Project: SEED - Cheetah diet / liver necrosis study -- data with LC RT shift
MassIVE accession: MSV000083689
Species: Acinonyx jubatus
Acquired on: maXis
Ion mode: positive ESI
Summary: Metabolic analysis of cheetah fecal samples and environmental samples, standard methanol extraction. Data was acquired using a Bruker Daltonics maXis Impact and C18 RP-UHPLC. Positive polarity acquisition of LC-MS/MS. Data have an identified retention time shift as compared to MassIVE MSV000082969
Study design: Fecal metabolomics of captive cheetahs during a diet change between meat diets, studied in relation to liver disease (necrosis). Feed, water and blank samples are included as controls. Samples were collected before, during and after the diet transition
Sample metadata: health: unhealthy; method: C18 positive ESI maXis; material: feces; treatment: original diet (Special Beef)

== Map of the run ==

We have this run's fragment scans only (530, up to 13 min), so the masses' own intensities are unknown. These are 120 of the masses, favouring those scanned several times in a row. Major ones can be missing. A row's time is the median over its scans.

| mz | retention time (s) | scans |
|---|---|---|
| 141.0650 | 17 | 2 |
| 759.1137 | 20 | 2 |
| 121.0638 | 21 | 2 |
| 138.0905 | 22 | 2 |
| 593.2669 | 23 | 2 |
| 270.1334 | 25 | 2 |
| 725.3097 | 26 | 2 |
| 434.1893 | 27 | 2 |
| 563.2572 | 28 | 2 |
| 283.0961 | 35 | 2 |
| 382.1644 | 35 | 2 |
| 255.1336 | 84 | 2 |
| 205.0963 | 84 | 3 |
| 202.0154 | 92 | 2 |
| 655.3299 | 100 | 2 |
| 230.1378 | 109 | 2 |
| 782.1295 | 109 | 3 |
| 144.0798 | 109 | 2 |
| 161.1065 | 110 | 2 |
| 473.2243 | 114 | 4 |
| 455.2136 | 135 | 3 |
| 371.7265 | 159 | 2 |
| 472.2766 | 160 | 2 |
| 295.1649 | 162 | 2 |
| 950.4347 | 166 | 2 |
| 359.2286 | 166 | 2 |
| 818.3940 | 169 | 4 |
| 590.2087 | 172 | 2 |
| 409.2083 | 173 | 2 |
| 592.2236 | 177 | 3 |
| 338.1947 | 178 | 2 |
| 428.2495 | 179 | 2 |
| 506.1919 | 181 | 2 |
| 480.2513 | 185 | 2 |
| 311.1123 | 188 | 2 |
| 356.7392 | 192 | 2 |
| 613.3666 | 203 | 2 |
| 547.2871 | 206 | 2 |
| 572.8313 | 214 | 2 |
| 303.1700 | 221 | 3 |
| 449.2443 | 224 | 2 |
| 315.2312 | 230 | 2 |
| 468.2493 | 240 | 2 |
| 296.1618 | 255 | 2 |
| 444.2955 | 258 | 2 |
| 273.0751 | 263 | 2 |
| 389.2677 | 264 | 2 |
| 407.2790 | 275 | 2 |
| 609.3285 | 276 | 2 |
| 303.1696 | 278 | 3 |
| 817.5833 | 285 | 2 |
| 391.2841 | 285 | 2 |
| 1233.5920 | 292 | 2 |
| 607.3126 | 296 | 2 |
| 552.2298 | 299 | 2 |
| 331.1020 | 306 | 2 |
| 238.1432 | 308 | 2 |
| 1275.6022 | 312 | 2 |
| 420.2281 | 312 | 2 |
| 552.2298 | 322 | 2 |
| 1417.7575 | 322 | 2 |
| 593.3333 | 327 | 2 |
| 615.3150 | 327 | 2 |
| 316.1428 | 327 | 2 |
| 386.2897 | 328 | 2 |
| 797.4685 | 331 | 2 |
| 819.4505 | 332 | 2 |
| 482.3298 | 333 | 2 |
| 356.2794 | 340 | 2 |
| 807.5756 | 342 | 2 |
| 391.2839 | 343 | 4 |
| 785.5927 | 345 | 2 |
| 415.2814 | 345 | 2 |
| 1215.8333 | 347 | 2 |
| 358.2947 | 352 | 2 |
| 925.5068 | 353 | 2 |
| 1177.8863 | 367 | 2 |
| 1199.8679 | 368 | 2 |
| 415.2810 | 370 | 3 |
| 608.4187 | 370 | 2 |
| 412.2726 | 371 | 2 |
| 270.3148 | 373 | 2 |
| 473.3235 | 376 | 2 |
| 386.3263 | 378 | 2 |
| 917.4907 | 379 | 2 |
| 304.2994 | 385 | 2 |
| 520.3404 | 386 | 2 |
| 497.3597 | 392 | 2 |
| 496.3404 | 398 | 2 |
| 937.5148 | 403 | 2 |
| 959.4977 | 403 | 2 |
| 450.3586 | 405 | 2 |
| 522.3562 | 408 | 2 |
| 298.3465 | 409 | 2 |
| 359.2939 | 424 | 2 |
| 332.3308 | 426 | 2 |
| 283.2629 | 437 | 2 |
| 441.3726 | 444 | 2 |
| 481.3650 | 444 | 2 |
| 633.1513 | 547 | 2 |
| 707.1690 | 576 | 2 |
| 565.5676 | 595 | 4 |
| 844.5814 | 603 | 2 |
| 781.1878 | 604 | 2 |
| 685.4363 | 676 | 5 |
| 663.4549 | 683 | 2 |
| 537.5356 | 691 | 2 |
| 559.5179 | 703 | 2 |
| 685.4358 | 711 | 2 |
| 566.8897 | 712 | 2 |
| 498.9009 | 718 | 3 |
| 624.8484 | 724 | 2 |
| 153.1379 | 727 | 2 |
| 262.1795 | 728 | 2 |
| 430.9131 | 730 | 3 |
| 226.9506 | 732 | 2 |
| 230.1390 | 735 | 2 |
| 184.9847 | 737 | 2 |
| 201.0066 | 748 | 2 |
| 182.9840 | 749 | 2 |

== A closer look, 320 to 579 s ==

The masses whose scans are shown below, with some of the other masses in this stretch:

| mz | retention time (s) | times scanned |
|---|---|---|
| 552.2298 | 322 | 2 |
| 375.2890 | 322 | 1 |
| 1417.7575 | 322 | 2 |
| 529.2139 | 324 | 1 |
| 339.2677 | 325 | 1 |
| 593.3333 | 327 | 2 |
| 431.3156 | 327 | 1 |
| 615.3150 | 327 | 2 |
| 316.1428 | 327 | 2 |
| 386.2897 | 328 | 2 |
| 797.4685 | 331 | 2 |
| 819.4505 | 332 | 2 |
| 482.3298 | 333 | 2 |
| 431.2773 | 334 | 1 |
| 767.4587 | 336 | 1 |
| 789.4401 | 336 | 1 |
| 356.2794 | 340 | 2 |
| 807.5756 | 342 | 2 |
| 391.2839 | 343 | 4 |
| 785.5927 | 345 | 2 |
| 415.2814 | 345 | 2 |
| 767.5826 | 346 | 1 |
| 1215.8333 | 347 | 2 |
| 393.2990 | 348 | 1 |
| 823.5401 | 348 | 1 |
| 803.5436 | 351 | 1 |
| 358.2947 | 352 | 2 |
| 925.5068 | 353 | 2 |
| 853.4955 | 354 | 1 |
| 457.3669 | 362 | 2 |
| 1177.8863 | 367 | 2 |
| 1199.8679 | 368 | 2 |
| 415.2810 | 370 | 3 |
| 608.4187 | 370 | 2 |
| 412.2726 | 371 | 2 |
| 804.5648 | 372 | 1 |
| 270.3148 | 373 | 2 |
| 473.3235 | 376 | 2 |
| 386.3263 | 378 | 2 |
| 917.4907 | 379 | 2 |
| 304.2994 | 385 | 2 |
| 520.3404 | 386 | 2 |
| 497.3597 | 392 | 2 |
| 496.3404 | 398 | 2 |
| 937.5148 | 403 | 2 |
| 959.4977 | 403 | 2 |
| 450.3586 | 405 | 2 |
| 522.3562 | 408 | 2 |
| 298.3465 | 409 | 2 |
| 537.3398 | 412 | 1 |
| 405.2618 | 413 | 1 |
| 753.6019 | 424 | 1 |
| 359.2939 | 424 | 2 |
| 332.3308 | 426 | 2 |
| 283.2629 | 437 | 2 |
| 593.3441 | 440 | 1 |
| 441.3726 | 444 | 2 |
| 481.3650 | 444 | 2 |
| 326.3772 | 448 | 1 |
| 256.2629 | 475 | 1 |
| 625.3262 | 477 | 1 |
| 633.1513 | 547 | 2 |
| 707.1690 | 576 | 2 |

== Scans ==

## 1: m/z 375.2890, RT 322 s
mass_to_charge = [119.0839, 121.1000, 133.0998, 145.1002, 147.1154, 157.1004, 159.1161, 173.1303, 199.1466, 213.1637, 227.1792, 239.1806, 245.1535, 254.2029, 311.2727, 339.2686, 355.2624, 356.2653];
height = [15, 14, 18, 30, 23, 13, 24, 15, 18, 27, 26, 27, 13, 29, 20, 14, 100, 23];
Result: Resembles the [M+H-H2O]+ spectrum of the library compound (CC(C=CC(=O)O)C1CCC2C3C(O)CC4CC(O)CCC4(C)C3CCC12C, m/z 373.2737); the precursor differs by +H2. That gives C24H39O3+. Suggests two more hydrogens (a reduced form). The scaffold is a hypothesis.
Peak assignments:
119.0839 C9H11+
121.1000 C9H13+
133.0998 C10H13+
145.1002 C11H13+
147.1154 C11H15+
157.1004 C12H13+
159.1161 C12H15+
199.1466 C15H19+ (C9H20O3 lost)
213.1637 C16H21+ (C8H18O3 lost)
227.1792 C17H23+ (C7H16O3 lost)
245.1535 C16H21O2+ (C8H18O lost)
254.2029 C19H26+•

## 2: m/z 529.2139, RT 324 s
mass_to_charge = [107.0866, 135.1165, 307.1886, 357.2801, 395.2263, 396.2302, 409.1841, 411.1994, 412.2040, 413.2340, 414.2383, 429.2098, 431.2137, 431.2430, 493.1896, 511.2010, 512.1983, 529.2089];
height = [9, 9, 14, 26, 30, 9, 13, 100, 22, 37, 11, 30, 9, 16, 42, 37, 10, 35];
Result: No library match. Formula: undetermined. Losses from the precursor: H2O to 511.2010, 2 H2O to 493.1896. Fragments with one fitting formula: 135.1165 C10H15+.

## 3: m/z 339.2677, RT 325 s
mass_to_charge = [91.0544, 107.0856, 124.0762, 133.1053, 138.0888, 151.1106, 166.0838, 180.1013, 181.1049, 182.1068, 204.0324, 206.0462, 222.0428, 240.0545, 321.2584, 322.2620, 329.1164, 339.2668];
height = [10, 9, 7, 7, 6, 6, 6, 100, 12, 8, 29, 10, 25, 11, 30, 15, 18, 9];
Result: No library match. Formula: undetermined. Fragments with one fitting formula: 107.0856 C8H11+, 91.0544 C7H7+.

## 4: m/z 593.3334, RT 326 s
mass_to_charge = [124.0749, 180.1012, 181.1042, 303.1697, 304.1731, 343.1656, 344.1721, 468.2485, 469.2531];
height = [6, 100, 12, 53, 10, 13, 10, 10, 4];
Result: Tentatively Urobilinogen, CCC1=C(C)C(Cc2[nH]c(Cc3[nH]c(CC4NC(=O)C(C)=C4CC)c(C)c3CCC(=O)O)c(CCC(=O)O)c2C)NC1=O (C33H44N4O6, [M+H]+). (p = 0.69). Class: Tetrapyrroles and derivatives.
Peak assignments:
124.0749 C7H10NO+
180.1012 C10H14NO2+
303.1697 C17H23N2O3+
344.1721 C22H22N3O+
Possible structures for C33H44N4O6 [M+H]+ (probability):
Urobilinogen, CCC1=C(C)C(Cc2[nH]c(Cc3[nH]c(CC4NC(=O)C(C)=C4CC)c(C)c3CCC(=O)O)c(CCC(=O)O)c2C)NC1=O (0.69)
CCC1=C(C)C(Cc2[nH]c(Cc3[nH]c(CC4NC(=O)C(CC)=C4C)c(C)c3CCC(=O)O)c(CCC(=O)O)c2C)NC1=O (0.06)
other (0.25)

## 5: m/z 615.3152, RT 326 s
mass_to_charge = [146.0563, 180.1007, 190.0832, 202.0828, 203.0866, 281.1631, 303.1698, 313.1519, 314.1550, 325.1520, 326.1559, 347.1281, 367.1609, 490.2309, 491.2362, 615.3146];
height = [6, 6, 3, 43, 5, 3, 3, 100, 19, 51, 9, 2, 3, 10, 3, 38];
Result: Comes out with scan 4, and the two masses fit one molecule, C33H44N4O6, as [M+H]+ there and [M+Na]+ here. Likely Urobilinogen, CCC1=C(C)C(Cc2[nH]c(Cc3[nH]c(CC4NC(=O)C(C)=C4CC)c(C)c3CCC(=O)O)c(CCC(=O)O)c2C)NC1=O (C33H44N4O6, [M+Na]+). (p = 0.72). Class: Tetrapyrroles and derivatives.
Peak assignments:
146.0563 C7H9NNaO+
180.1007 C10H14NO2+
202.0828 C10H13NNaO2+
615.3146 C33H44N4NaO6+ (precursor)
Possible structures for C33H44N4O6 [M+Na]+ (probability):
Urobilinogen, CCC1=C(C)C(Cc2[nH]c(Cc3[nH]c(CC4NC(=O)C(C)=C4CC)c(C)c3CCC(=O)O)c(CCC(=O)O)c2C)NC1=O (0.72)
CCC1=C(C)C(Cc2[nH]c(Cc3[nH]c(CC4NC(=O)C(CC)=C4C)c(C)c3CCC(=O)O)c(CCC(=O)O)c2C)NC1=O (0.08)
other (0.20)

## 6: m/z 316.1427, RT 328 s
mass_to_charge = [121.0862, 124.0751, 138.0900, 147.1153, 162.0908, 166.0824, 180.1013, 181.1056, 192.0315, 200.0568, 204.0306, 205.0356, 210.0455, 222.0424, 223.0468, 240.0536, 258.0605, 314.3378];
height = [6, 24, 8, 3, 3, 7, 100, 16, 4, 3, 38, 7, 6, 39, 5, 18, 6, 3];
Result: Likely calcium adduct ion: CaC13H26NO5+. (p = 0.51)

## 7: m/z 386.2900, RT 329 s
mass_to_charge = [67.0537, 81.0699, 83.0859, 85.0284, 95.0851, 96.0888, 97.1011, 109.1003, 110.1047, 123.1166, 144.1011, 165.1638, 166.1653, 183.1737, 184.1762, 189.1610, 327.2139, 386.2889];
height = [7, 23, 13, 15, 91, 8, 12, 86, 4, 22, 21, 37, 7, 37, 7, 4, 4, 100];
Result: C21H40NO5+; most likely C21H39NO5 as [M+H]+. No structure assigned. (p = 0.85).
Peak assignments:
67.0537 C5H7+
81.0699 C6H9+
83.0859 C6H11+
85.0284 C4H5O2+
95.0851 C7H11+
97.1011 C7H13+
109.1003 C8H13+
123.1166 C9H15+
144.1011 C7H14NO2+
165.1638 C12H21+
183.1737 C12H23O+
327.2139 C18H31O5+ (C3H9N lost)
386.2889 C21H40NO5+ (precursor)

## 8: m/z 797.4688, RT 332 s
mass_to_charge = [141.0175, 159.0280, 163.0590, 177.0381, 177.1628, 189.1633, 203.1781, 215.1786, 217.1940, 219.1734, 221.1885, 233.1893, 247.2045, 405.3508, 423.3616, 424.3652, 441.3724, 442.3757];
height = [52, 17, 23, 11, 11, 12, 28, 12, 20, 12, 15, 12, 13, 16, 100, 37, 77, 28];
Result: [M+H]+ of C42H68O14; a weak lead is Soyasaponin III, CC1(C)CC(O)C2(C)CCC3(C)C(=CCC4C5(C)CCC(OC6OC(C(=O)O)C(O)C(O)C6OC6OC(CO)C(O)C(O)C6O)C(C)(CO)C5CCC43C)C2C1 or something close to it. (p = 0.69). Class: Prenol lipids.
Peak assignments:
141.0175 C6H5O4+
159.0280 C6H7O5+
163.0590 C6H11O5+
177.0381 C6H9O6+
177.1628 C13H21+
189.1633 C14H21+
203.1781 C15H23+
215.1786 C16H23+
217.1940 C16H25+
219.1734 C15H23O+
221.1885 C15H25O+
233.1893 C16H25O+
247.2045 C17H27O+
405.3508 C30H45+
423.3616 C30H47O+
441.3724 C30H49O2+

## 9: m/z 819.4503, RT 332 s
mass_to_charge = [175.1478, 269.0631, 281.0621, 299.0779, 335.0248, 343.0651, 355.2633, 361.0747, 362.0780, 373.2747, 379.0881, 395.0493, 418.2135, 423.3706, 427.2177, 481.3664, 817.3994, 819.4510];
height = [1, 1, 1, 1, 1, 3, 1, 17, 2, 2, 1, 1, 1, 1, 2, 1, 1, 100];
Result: Comes out with scan 8, and the two masses fit one molecule, C42H68O14, as [M+H]+ there and [M+Na]+ here. [M+Na]+ of C42H68O14; a weak lead is Soyasaponin III, CC1(C)CC(O)C2(C)CCC3(C)C(=CCC4C5(C)CCC(OC6OC(C(=O)O)C(O)C(O)C6OC6OC(CO)C(O)C(O)C6O)C(C)(CO)C5CCC43C)C2C1 or something close to it. (p = 0.55). Class: Prenol lipids.
Peak assignments:
175.1478 C13H19+
343.0651 C14H15O10+
355.2633 C24H35O2+
361.0747 C14H17O11+
481.3664 C32H49O3+
819.4510 C42H68NaO14+ (precursor)

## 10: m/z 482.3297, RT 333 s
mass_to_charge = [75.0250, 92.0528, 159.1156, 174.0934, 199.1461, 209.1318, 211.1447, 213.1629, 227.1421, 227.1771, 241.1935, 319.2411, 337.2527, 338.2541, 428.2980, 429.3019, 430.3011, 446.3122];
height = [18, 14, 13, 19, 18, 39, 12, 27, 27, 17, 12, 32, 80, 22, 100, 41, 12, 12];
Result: Tentatively CSCCNC(=O)CCC(C)C1CCC2C3C(O)CC4CC(O)CCC4(C)C3CC(O)C12C (C27H47NO4S, [M+H]+). (p = 0.51). Class: Steroids and steroid derivatives.
Peak assignments:
75.0250 C3H7S+
92.0528 C3H10NS+
159.1156 C12H15+
174.0934 C8H16NOS+
199.1461 C15H19+
209.1318 C16H17+
213.1629 C16H21+
227.1421 C16H19O+
227.1771 C17H23+
241.1935 C18H25+
319.2411 C24H31+
428.2980 C27H42NOS+ (3 H2O lost)
Possible structures for C27H47NO4S [M+H]+ (probability):
CSCCNC(=O)CCC(C)C1CCC2C3C(O)CC4CC(O)CCC4(C)C3CC(O)C12C (0.51)
CSCCNC(=O)CCC(C)C1CCC2C3C(O)C(O)C4CC(O)CCC4(C)C3CCC12C (0.09)
other (0.40)

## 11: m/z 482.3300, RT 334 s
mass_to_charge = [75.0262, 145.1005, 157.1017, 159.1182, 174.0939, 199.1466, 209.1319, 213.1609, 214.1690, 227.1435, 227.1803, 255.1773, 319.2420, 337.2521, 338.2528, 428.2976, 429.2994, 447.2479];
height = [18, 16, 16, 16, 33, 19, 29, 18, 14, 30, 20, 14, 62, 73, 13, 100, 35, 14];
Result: Tentatively CSCCNC(=O)CCC(C)C1CCC2C3C(O)CC4CC(O)CCC4(C)C3CC(O)C12C (C27H47NO4S, [M+H]+). (p = 0.51). Class: Steroids and steroid derivatives.
Peak assignments:
75.0262 C3H7S+
145.1005 C11H13+
174.0939 C8H16NOS+
199.1466 C15H19+
209.1319 C16H17+
214.1690 C16H22+•
227.1803 C14H27S+
255.1773 C15H27OS+
428.2976 C27H42NOS+ (3 H2O lost)
Possible structures for C27H47NO4S [M+H]+ (probability):
CSCCNC(=O)CCC(C)C1CCC2C3C(O)CC4CC(O)CCC4(C)C3CC(O)C12C (0.51)
CSCCNC(=O)CCC(C)C1CCC2C3C(O)C(O)C4CC(O)CCC4(C)C3CCC12C (0.09)
other (0.40)

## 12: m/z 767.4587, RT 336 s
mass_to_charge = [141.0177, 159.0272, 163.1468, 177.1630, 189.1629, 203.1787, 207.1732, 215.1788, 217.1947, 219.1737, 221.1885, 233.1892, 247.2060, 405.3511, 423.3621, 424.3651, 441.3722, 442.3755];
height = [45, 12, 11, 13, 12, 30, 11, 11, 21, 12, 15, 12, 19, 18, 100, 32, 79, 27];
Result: Likely Soyasaponin IV, CC1(C)CC(O)C2(C)CCC3(C)C(=CCC4C5(C)CCC(OC6OC(C(=O)O)C(O)C(O)C6OC6OCC(O)C(O)C6O)C(C)(CO)C5CCC43C)C2C1 or a close isomer (C41H66O13, [M+H]+). (p = 0.85).
Peak assignments:
141.0177 C6H5O4+
159.0272 C6H7O5+
163.1468 C12H19+
177.1630 C13H21+
189.1629 C14H21+
203.1787 C15H23+
207.1732 C14H23O+
215.1788 C16H23+
217.1947 C16H25+
219.1737 C15H23O+
221.1885 C15H25O+
233.1892 C16H25O+
405.3511 C30H45+
423.3621 C30H47O+
441.3722 C30H49O2+
Possible structures for C41H66O13 [M+H]+ (probability):
Soyasaponin IV, CC1(C)CC(O)C2(C)CCC3(C)C(=CCC4C5(C)CCC(OC6OC(C(=O)O)C(O)C(O)C6OC6OCC(O)C(O)C6O)C(C)(CO)C5CCC43C)C2C1 (0.31)
CC1(C)CC(O)C2(C)CCC3(C)C(=CCC4C5(C)CCC(OC6OC(C(=O)O)C(O)C(O)C6OC6OC(CO)C(O)C6O)C(C)(CO)C5CCC43C)C2C1 (0.05)
other (0.64)

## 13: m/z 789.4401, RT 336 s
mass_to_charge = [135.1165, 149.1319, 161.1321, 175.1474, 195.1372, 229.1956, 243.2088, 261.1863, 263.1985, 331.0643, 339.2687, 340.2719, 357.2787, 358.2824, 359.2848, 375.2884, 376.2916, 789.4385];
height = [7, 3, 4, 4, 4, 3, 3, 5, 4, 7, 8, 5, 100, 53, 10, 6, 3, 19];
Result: Comes out with scan 12, and the two masses fit one molecule, C41H66O13, as [M+H]+ there and [M+Na]+ here. The ion is then C41H66NaO13+.
Peak assignments:
135.1165 C10H15+
175.1474 C13H19+
263.1985 C17H27O2+
331.0643 C13H15O10+
357.2787 C24H37O2+
375.2884 C24H39O3+
789.4385 C41H66NaO13+ (precursor)

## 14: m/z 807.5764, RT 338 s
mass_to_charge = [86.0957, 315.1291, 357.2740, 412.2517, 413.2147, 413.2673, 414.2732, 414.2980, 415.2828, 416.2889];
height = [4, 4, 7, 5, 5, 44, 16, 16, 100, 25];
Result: Best ion formula, uncertain: C48H80NaO8+. A better scan would help confirm this. (p = 0.73).
Peak assignments:
357.2740 C22H38NaO2+
413.2673 C26H37O4+
415.2828 C26H39O4+

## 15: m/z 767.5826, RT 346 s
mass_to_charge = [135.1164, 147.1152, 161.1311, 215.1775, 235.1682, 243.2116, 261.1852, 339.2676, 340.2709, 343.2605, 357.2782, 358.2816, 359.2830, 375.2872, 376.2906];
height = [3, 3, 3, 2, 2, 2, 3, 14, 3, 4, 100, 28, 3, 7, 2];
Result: C48H79O7+; most likely C48H78O7 as [M+H]+. No structure assigned. (p = 0.91). Class: Steroids and steroid derivatives.
Peak assignments:
339.2676 C24H35O+
357.2782 C24H37O2+
375.2872 C24H39O3+
Possible structures for C48H78O7 [M+H]+ (probability):
CC(CCC(=O)OC1CCC2(C)C(C1)CC(O)C1C2CCC2(C)C(C(C)CCC(=O)O)CCC12)C1CCC2C3C(O)CC4CC(O)CCC4(C)C3CCC12C (0.12)
CC(CCC(=O)OC1CCC2(C)C(CCC3C2CC(O)C2(C)C(C(C)CCC(=O)O)CCC32)C1)C1CCC2C3CCC4CC(O)CCC4(C)C3CC(O)C12C (0.08)
CC(CCC(=O)O)C1CCC2C3C(O)CC4CC(OC(=O)CCC(C)C5CCC6C7CCC8CC(O)CCC8(C)C7CC(O)C56C)CCC4(C)C3CCC12C (0.03)
CC(CCC(=O)OC1CCC2(C)C(C1)CC(O)C1C2CCC2(C)C(C(C)CCC(=O)O)CCC12)C1CCC2C3CC(O)C4CC(O)CCC4(C)C3CCC12C (0.03)
CC(CCC(=O)OC1CC2CC(O)CCC2(C)C2CCC3(C)C(C(C)CCC(=O)O)CCC3C12)C1CCC2C3C(O)CC4CC(O)CCC4(C)C3CCC12C (0.03)
other (0.71)

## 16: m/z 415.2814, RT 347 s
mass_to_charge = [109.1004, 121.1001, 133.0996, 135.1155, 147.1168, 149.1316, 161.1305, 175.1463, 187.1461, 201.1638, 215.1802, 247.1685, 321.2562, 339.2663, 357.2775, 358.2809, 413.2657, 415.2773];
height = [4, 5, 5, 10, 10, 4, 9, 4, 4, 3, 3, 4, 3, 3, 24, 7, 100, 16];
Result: The ion is C24H40NaO4+.

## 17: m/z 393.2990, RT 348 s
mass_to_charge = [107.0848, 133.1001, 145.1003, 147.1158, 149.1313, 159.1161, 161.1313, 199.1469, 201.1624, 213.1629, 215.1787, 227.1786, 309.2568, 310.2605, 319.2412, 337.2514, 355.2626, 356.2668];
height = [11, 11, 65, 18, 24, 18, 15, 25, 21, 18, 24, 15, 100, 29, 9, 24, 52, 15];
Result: [M+H]+ of C24H40O4; a weak lead is Deoxycholic acid, CC(CCC(=O)O)C1CCC2C3CCC4CC(O)CCC4(C)C3CC(O)C12C or something close to it. (p = 0.58). Class: Steroids and steroid derivatives.
Peak assignments:
107.0848 C8H11+
133.1001 C10H13+
145.1003 C11H13+
147.1158 C11H15+
149.1313 C11H17+
159.1161 C12H15+
161.1313 C12H17+
199.1469 C15H19+
201.1624 C15H21+ (C9H20O4 lost)
213.1629 C16H21+
215.1787 C16H23+ (C8H18O4 lost)
309.2568 C23H33+
Possible structures for C24H40O4 [M+H]+ (probability):
Deoxycholic acid, CC(CCC(=O)O)C1CCC2C3CCC4CC(O)CCC4(C)C3CC(O)C12C (0.14)
Isodeoxycholic acid, CC(CCC(=O)O)C1CCC2C3C(O)CC4CCCCC4(C)C3CC(O)C12C (0.04)
other (0.82)

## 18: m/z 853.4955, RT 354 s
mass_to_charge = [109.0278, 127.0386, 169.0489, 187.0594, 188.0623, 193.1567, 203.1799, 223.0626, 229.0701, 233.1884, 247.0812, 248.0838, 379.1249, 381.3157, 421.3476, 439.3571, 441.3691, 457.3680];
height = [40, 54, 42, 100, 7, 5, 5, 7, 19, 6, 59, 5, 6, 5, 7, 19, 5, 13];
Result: C45H73O15+; most likely C45H72O15 as [M+H]+. No structure assigned. (p = 0.90).
Peak assignments:
109.0278 C6H5O2+
127.0386 C6H7O3+
169.0489 C8H9O4+
187.0594 C8H11O5+
193.1567 C13H21O+
229.0701 C10H13O6+
233.1884 C16H25O+
247.0812 C10H15O7+
421.3476 C23H49O6+
439.3571 C30H47O2+
441.3691 C30H49O2+

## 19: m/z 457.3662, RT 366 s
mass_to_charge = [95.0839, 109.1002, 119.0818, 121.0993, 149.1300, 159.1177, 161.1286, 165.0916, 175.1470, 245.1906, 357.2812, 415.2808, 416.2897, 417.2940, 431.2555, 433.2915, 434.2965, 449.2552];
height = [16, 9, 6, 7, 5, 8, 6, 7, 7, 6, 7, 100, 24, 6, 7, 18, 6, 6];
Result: Best ion formula, uncertain: C30H49O3+. A better scan would help confirm this. Much of the strong signal is not assigned to this ion.

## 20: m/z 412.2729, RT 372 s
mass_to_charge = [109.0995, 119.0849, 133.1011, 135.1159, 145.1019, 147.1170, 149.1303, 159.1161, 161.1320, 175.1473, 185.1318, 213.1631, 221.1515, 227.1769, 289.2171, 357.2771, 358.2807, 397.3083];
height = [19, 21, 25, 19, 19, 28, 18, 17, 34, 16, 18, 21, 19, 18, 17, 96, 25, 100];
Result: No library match. Formula: undetermined. Fragments with one fitting formula: 161.1320 C12H17+, 159.1161 C12H15+, 135.1159 C10H15+, 133.1011 C10H13+, 119.0849 C9H11+.

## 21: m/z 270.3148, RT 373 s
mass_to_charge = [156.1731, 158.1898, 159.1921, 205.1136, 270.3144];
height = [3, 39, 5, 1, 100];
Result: Likely Dimethyldioctylammonium, CCCCCCCC[N+](C)(C)CCCCCCCC (C18H40N, [M]+). (p = 0.83). Class: Organonitrogen compounds.
Peak assignments:
156.1731 C10H22N+ (C8H18 lost)
158.1898 C10H24N+ (C8H16 lost)
270.3144 C18H40N+ (precursor)
Possible structures for C18H40N [M]+ (probability):
Dimethyldioctylammonium, CCCCCCCC[N+](C)(C)CCCCCCCC (0.83)
other (0.17)

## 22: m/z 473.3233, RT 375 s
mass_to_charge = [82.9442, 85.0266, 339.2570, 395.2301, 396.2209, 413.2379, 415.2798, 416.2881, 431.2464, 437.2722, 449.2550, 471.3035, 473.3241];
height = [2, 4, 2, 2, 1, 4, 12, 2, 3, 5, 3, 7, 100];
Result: C27H46NaO5+; most likely C27H46O5 as [M+Na]+. No structure assigned.

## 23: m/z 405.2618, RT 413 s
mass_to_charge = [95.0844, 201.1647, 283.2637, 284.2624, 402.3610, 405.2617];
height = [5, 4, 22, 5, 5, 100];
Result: Best ion formula, uncertain: C24H37O5+. A better scan would help confirm this.

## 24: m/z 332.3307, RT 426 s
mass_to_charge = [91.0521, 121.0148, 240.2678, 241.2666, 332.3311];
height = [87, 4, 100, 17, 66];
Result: The ion is C23H42N+. A better scan would help confirm this.

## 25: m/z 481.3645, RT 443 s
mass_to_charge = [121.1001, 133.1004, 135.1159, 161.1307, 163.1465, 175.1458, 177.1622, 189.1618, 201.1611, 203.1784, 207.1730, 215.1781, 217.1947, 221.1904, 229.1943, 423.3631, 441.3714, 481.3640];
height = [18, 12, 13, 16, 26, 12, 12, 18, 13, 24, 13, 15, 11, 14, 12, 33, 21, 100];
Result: C30H50NaO3+; most likely C30H50O3 as [M+Na]+. No structure assigned. (p = 0.86).
Peak assignments:
121.1001 C9H13+
133.1004 C10H13+
135.1159 C10H15+
161.1307 C12H17+
163.1465 C12H19+
177.1622 C13H21+
189.1618 C14H21+
203.1784 C15H23+
207.1730 C14H23O+
215.1781 C16H23+
217.1947 C16H25+
229.1943 C17H25+
441.3714 C30H49O2+ (HNaO lost)
481.3640 C30H50NaO3+ (precursor)

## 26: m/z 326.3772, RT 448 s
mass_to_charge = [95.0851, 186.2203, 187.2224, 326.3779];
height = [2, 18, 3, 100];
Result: [M]+ of C22H48N; a weak lead is Didecyl-dimethylammonium, CCCCCCCCCC[N+](C)(C)CCCCCCCCCC or something close to it. (p = 0.57). Class: Organonitrogen compounds.
Peak assignments:
186.2203 C12H28N+ (C10H20 lost)
326.3779 C22H48N+ (precursor)

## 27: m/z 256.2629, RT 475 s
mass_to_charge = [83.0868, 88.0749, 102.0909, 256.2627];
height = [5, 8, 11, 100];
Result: [M+H]+ of C16H33NO; a weak lead is Palmitamide, CCCCCCCCCCCCCCCC(N)=O or something close to it. (p = 0.67). Class: Fatty Acyls.
Peak assignments:
88.0749 C4H10NO+ (C12H24 lost)
102.0909 C5H12NO+ (C11H22 lost)
256.2627 C16H34NO+ (precursor)
Possible structures for C16H33NO [M+H]+ (probability):
Palmitamide, CCCCCCCCCCCCCCCC(N)=O (0.32)
other (0.68)

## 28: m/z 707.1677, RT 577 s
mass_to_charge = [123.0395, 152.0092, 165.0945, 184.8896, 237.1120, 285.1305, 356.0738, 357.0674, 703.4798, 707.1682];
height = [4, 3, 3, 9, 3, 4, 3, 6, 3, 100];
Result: Reads as siloxane background ion. A better scan would help confirm this. (p = 0.93)

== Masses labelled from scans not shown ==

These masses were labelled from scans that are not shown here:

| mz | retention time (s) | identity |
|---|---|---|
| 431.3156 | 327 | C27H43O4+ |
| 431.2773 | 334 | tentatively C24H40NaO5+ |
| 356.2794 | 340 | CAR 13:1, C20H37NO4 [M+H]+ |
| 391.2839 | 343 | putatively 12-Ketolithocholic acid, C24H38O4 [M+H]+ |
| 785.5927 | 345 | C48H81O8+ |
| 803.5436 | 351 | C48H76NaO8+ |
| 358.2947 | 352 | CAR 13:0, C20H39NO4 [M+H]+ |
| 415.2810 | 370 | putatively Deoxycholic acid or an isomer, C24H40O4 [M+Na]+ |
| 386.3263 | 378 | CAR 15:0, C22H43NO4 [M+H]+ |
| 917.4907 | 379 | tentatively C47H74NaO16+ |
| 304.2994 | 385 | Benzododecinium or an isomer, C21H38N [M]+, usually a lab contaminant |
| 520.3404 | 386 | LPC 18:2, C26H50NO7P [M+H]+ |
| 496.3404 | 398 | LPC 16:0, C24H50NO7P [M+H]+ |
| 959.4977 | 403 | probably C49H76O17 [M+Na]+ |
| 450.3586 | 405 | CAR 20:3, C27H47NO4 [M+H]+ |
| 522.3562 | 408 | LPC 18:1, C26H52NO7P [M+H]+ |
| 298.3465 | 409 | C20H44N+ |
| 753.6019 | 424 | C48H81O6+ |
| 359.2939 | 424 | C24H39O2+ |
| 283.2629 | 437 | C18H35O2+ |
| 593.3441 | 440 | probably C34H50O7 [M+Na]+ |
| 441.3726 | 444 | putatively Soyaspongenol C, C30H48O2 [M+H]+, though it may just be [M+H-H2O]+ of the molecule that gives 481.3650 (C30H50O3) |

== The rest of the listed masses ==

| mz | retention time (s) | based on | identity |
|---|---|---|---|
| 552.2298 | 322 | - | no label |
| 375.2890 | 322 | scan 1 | C24H39O3+ |
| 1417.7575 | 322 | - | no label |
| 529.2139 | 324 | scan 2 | no label |
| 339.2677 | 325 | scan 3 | no label |
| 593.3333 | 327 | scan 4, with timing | probably [M+H]+ of the molecule that gives 615.3150 (likely Urobilinogen) |
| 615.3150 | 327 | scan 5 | likely Urobilinogen, C33H44N4O6 [M+Na]+ |
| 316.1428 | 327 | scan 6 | probably a calcium adduct ion |
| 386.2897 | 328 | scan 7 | probably C21H39NO5 [M+H]+ |
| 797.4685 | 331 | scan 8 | tentatively Soyasaponin III or an isomer, C42H68O14 [M+H]+ |
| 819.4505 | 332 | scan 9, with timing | probably [M+Na]+ of the molecule that gives 797.4685 (tentatively Soyasaponin III or an isomer) |
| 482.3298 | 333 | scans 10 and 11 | tentatively CSCCNC(=O)CCC(C)C1CCC2C3C(O)CC4CC(O)CCC4(C)C3CC(O)C12C, C27H47NO4S [M+H]+ |
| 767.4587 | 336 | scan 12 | likely Soyasaponin IV or an isomer, C41H66O13 [M+H]+ |
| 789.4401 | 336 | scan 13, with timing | probably [M+Na]+ of the molecule that gives 767.4587 (likely Soyasaponin IV or an isomer) |
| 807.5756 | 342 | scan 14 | tentatively C48H80NaO8+ |
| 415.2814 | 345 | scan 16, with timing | probably [M+Na]+ of the molecule that gives 393.2990 (tentatively Deoxycholic acid or an isomer) |
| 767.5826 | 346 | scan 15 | probably C48H78O7 [M+H]+ |
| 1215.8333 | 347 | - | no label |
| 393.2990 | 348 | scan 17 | tentatively Deoxycholic acid or an isomer, C24H40O4 [M+H]+ |
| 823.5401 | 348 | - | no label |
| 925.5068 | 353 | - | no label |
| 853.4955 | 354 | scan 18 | probably C45H72O15 [M+H]+ |
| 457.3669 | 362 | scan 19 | tentatively C30H49O3+ (the spectrum may be mixed) |
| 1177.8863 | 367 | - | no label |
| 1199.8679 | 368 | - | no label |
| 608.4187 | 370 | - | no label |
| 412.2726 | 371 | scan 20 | no label |
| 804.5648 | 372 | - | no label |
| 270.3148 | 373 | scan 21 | likely Dimethyldioctylammonium, C18H40N [M]+, usually a lab contaminant |
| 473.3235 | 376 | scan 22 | probably C27H46O5 [M+Na]+ |
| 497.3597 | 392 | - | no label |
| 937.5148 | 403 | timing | probably [M+H]+ of the molecule that gives 959.4977 (C49H76O17) |
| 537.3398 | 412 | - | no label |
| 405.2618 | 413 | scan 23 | tentatively C24H37O5+ |
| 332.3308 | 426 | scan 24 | probably C23H42N+ |
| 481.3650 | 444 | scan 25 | probably C30H50O3 [M+Na]+ |
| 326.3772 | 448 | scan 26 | tentatively Didecyl-dimethylammonium or an isomer, C22H48N [M]+, usually a lab contaminant |
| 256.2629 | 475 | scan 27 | tentatively Palmitamide or an isomer, C16H33NO [M+H]+, usually a lab contaminant |
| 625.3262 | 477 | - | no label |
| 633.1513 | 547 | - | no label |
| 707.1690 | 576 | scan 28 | probably a siloxane background ion |

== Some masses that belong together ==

- At 327 s, 2 masses probably come from one molecule, likely Urobilinogen (C33H44N4O6): 615.3150 [M+Na]+ and 593.3333 [M+H]+.
- At 331 s, 2 masses probably come from one molecule, tentatively Soyasaponin III or an isomer (C42H68O14): 797.4685 [M+H]+ and 819.4505 [M+Na]+.
- At 336 s, 2 masses probably come from one molecule, likely Soyasaponin IV or an isomer (C41H66O13): 767.4587 [M+H]+ and 789.4401 [M+Na]+.
- At 348 s, 2 masses probably come from one molecule, tentatively Deoxycholic acid or an isomer (C24H40O4): 393.2990 [M+H]+ and 415.2814 [M+Na]+.
- At 403 s, 2 masses probably come from one molecule, C49H76O17: 959.4977 [M+Na]+ and 937.5148 [M+H]+.